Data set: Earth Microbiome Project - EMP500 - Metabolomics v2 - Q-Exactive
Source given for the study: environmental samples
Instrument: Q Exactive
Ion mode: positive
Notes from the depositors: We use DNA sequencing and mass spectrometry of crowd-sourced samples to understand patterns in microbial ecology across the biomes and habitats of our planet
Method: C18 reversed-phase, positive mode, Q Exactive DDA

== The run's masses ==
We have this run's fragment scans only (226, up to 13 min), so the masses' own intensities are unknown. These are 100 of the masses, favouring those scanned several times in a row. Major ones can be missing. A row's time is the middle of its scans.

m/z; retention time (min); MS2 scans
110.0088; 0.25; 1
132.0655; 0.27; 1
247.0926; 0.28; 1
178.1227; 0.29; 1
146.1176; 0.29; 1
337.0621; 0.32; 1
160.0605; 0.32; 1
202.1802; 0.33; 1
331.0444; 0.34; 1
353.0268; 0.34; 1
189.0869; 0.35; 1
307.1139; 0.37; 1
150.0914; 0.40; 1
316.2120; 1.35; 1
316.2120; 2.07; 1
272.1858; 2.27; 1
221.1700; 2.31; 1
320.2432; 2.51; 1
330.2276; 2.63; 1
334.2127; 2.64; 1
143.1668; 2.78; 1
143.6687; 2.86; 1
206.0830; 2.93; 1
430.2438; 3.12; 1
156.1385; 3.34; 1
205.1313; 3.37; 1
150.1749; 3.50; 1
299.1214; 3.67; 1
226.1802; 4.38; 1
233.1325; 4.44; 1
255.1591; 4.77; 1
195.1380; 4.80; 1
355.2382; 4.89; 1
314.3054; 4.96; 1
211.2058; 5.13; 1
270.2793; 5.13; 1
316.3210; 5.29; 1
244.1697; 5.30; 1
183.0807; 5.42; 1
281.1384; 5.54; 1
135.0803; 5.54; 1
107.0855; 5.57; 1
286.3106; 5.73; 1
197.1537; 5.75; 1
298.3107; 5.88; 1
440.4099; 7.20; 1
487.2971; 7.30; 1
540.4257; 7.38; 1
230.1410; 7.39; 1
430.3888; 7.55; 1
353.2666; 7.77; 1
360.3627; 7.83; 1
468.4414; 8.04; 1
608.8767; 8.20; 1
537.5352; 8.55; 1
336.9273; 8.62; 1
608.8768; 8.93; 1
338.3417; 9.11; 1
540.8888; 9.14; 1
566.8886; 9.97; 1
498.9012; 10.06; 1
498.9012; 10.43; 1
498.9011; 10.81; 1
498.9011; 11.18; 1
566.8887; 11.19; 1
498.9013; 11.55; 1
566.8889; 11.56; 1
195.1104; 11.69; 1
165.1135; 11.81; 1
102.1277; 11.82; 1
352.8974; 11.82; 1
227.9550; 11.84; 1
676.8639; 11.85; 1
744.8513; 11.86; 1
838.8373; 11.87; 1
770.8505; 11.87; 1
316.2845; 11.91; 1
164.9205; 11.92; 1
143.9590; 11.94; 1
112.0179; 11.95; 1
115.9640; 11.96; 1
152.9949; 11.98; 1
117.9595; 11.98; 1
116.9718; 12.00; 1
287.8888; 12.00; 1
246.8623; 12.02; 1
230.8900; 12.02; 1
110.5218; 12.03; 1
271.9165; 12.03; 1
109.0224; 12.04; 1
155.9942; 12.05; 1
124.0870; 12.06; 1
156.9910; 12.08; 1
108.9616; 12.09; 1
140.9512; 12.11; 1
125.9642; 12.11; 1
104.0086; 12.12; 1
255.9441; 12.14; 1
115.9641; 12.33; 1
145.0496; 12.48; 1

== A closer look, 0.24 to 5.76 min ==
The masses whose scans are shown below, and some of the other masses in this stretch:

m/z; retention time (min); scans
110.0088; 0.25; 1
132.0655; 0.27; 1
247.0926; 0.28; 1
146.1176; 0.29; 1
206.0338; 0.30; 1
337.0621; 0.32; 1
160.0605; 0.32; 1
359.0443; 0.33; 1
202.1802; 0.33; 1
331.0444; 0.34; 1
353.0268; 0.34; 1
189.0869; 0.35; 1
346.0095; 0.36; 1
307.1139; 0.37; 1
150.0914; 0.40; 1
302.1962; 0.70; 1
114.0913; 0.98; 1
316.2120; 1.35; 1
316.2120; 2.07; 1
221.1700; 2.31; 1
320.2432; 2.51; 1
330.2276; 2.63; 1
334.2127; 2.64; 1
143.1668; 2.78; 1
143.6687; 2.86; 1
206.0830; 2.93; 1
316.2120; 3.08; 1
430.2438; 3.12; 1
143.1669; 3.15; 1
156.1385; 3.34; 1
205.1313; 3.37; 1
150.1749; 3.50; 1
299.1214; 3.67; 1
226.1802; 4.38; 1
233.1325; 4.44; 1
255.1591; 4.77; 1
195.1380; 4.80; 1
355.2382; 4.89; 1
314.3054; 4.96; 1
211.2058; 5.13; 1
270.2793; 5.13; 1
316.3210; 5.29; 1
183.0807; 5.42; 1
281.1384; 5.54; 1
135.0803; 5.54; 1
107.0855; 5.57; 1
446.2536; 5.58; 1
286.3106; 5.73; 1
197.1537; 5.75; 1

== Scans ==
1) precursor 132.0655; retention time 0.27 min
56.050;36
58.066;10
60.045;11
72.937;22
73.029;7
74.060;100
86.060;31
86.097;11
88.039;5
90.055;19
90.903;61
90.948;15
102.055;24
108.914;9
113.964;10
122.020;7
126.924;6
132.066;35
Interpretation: Composition C5H10NO3+; not identified further.
Peak assignments:
  132.066 precursor
  102.055 C4H8NO2+ (CH2O lost)
  90.055 C3H8NO2+ (C2H2O lost)
  88.039 C3H6NO2+ (C2H4O lost)
  86.060 C4H8NO+ (CH2O2 lost)
  74.060 C3H8NO+ (C2H2O2 lost)
  73.029 C3H5O2+ (C2H5NO lost)
  60.045 C2H6NO+ (C3H4O2 lost)
  58.066 C3H8N+ (C2H2O3 lost)
  56.050 C3H6N+ (C2H4O3 lost)

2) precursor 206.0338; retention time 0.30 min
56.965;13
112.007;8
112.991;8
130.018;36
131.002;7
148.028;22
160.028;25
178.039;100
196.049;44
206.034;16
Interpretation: Probably not a sample metabolite as such: calcium adduct ion, CaC5H12NO5+.

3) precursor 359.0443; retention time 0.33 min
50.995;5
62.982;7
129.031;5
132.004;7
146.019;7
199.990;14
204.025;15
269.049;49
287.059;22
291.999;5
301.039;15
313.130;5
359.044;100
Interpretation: Candidate ion formulas, none certain: C9H12N4NaO10+, score 0.42.

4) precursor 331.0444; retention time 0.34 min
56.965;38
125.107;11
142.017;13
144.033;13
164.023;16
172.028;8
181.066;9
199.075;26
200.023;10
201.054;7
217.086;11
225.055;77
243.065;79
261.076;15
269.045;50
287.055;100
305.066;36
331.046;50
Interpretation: Precursor loses CO2 to 287.055. Low-mass fragments fit 125.107 C7H13N2+.

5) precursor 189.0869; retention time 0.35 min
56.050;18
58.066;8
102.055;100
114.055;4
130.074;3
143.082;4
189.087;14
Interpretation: Tentatively 2-[3-(carboxymethyl)imidazolidin-1-yl]acetic acid, O=C(O)CN1CCN(CC(=O)O)C1 (C7H12N2O4, [M+H]+).
Peak assignments:
  189.087 precursor
  143.082 C6H11N2O2+ (CH2O2 lost)
  102.055 C4H8NO2+ (C3H5NO2 lost)
  58.066 C3H8N+
  56.050 C3H6N+
Ranked candidates for C7H12N2O4 [M+H]+:
  2-[3-(carboxymethyl)imidazolidin-1-yl]acetic acid, O=C(O)CN1CCN(CC(=O)O)C1: 63%
  none of these: 37%

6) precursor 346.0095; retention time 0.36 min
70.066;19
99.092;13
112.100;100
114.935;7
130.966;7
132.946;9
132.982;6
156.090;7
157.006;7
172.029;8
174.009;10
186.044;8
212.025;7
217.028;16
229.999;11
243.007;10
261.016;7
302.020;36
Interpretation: Precursor loses CO2 to 302.020. Low-mass fragments fit 99.092 C5H11N2+, 70.066 C4H8N+.

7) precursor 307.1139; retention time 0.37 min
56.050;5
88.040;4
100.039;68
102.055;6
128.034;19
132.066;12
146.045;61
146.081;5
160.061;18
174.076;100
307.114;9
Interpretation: Ion C11H19N2O8+, likely [M+H]+ of C11H18N2O8; structure open. Class: Carboxylic acids and derivatives.
Peak assignments:
  307.114 precursor
  174.076 C7H12NO4+
  160.061 C6H10NO4+
  146.081 C6H12NO3+
  146.045 C5H8NO4+
  132.066 C5H10NO3+
  128.034 C5H6NO3+
  102.055 C4H8NO2+
  100.039 C4H6NO2+
  56.050 C3H6N+

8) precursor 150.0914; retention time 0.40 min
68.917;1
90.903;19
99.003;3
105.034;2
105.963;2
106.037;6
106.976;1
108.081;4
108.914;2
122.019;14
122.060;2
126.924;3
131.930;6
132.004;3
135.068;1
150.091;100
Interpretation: Ion formula probably C9H12NO+. A better scan would help confirm this.

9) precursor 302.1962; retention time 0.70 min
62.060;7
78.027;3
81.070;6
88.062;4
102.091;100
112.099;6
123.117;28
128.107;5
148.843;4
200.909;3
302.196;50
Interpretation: Tentatively CC1(C)CC(OC(=O)CCC(=O)O)CC(C)(C)N1CCO (C15H27NO5, [M+H]+).
Peak assignments:
  302.196 precursor
  128.107 C7H14NO+
  123.117 C9H15+
  102.091 C5H12NO+
  81.070 C6H9+
  62.060 C2H8NO+
Ranked candidates for C15H27NO5 [M+H]+:
  CC1(C)CC(OC(=O)CCC(=O)O)CC(C)(C)N1CCO: 64%
  CC1(C)CC(O)CC(C)(C)N1CCOC(=O)CCC(=O)O: 5%
  CCON1C(C)(C)CC(OC(=O)CCC(=O)O)CC1(C)C: 4%
  CC(O)N1C(C)(C)CC(OC(=O)CCC(=O)O)CC1(C)C: 3%
  none of these: 24%

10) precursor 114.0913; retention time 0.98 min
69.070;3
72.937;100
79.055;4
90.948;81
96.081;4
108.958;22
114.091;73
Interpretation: Ion formula probably C6H12NO+. Some main peaks are unassigned, so the spectrum may be mixed.

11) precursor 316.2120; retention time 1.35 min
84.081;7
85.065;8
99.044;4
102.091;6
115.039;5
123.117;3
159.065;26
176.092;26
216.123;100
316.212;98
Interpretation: Tentatively COC(=O)CCC(=O)OCCN1C(C)(C)CC(O)CC1(C)C (C16H29NO5, [M+H]+).
Peak assignments:
  316.212 precursor
  216.123 C10H18NO4+
  176.092 C7H14NO4+
  159.065 C7H11O4+
  115.039 C5H7O3+
  102.091 C5H12NO+
  85.065 C5H9O+
  84.081 C5H10N+
Ranked candidates for C16H29NO5 [M+H]+:
  COC(=O)CCC(=O)OCCN1C(C)(C)CC(O)CC1(C)C: 66%
  C=C(CC(=O)OC)OOCCN1C(C)(C)CC(O)CC1(C)C: 6%
  COC(=O)CCC(=O)OCCN1C(C)(C)CCC(O)C1(C)C: 3%
  none of these: 25%

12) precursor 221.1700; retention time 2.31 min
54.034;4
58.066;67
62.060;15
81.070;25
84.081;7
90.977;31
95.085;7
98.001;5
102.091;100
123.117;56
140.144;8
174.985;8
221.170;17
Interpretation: Low-mass fragments fit 102.091 C5H12NO+, 62.060 C2H8NO+, 58.066 C3H8N+.

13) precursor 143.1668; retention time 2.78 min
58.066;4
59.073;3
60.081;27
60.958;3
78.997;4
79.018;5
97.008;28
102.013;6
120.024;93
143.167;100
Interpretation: Unassigned.

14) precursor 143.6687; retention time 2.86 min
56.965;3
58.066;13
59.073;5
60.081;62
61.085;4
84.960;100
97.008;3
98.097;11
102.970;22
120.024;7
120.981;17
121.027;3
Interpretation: Unassigned.

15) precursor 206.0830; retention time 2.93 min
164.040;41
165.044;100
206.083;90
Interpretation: Composition C11H13N2S+; not identified further. The selected precursor is its M+1 isotope peak.

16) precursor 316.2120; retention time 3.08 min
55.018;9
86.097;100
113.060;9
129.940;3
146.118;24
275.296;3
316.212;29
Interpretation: Ion C16H30NO5+, likely [M+H]+ of C16H29NO5; structure open. A better scan would help confirm this.
Peak assignments:
  316.212 precursor
  146.118 C7H16NO2+
  113.060 C6H9O2+
  86.097 C5H12N+
  55.018 C3H3O+
Ranked candidates for C16H29NO5 [M+H]+:
  CC(C)CC(NC(=O)CCCCCCCCC(=O)O)C(=O)O (in silico): 8%
  CCC(C)C(NC(=O)CCCCCCCCC(=O)O)C(=O)O (in silico): 4%
  none of these: 88%

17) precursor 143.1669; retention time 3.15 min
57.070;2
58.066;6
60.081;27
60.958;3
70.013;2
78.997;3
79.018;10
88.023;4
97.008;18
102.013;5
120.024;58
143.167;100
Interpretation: Unknown.

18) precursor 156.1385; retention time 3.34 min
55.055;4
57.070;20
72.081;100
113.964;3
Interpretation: Ion C9H18NO+, likely [M+H]+ of C9H17NO; structure open.
Peak assignments:
  72.081 C4H10N+ (C5H8O lost)
  57.070 C4H9+ (C5H9NO lost)

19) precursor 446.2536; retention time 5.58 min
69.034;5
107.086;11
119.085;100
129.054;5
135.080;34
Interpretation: Composition C25H36NO6+; not identified further.
Peak assignments:
  135.080 C9H11O+
  129.054 C6H9O3+
  119.085 C9H11+
  107.086 C8H11+
  69.034 C4H5O+

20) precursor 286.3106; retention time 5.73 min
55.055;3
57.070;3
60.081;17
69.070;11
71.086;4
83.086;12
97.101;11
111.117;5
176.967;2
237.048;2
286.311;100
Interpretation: Ion formula probably C18H40NO+.
Peak assignments:
  286.311 precursor
  111.117 C8H15+
  97.101 C7H13+
  83.086 C6H11+
  71.086 C5H11+
  69.070 C5H9+
  60.081 C3H10N+
  57.070 C4H9+
  55.055 C4H7+

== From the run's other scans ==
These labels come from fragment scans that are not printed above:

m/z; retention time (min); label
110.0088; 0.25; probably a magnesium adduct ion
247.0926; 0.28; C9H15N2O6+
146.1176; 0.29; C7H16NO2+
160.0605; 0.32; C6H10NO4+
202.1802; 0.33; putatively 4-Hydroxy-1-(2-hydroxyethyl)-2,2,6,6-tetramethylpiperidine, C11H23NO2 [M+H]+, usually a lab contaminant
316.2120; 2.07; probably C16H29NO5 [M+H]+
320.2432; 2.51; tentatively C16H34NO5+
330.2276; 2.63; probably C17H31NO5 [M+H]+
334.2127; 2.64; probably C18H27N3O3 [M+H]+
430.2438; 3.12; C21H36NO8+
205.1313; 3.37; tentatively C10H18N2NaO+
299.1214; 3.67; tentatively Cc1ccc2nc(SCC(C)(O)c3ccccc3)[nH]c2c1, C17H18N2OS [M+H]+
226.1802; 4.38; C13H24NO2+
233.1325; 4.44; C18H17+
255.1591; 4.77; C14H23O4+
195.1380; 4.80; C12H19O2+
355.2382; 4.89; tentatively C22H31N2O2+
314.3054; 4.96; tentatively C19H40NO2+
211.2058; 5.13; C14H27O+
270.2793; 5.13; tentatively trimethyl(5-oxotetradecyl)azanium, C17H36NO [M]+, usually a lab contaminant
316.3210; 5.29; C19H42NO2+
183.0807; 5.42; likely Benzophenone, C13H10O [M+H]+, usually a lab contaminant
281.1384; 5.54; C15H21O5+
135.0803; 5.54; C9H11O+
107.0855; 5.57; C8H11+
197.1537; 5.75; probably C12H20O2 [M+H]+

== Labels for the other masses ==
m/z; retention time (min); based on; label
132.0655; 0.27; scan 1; C5H10NO3+
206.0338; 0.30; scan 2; probably a calcium adduct ion
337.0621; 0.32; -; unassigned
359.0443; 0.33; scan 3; unassigned
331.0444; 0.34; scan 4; unassigned
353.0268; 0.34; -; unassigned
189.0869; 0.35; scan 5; tentatively 2-[3-(carboxymethyl)imidazolidin-1-yl]acetic acid, C7H12N2O4 [M+H]+
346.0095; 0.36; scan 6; unassigned
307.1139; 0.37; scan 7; probably C11H18N2O8 [M+H]+
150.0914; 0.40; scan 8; tentatively C9H12NO+
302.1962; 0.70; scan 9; tentatively CC1(C)CC(OC(=O)CCC(=O)O)CC(C)(C)N1CCO, C15H27NO5 [M+H]+, usually a lab contaminant
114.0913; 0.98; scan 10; tentatively C6H12NO+ (the spectrum may be mixed)
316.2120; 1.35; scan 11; tentatively COC(=O)CCC(=O)OCCN1C(C)(C)CC(O)CC1(C)C, C16H29NO5 [M+H]+, usually a lab contaminant
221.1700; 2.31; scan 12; unassigned
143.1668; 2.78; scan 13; unassigned
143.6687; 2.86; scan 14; unassigned
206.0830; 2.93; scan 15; perhaps an isotope peak of C11H13N2S+
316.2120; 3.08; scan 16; probably C16H29NO5 [M+H]+
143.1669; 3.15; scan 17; unassigned
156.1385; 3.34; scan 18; probably C9H17NO [M+H]+
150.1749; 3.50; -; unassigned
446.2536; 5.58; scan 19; C25H36NO6+
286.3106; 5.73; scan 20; tentatively C18H40NO+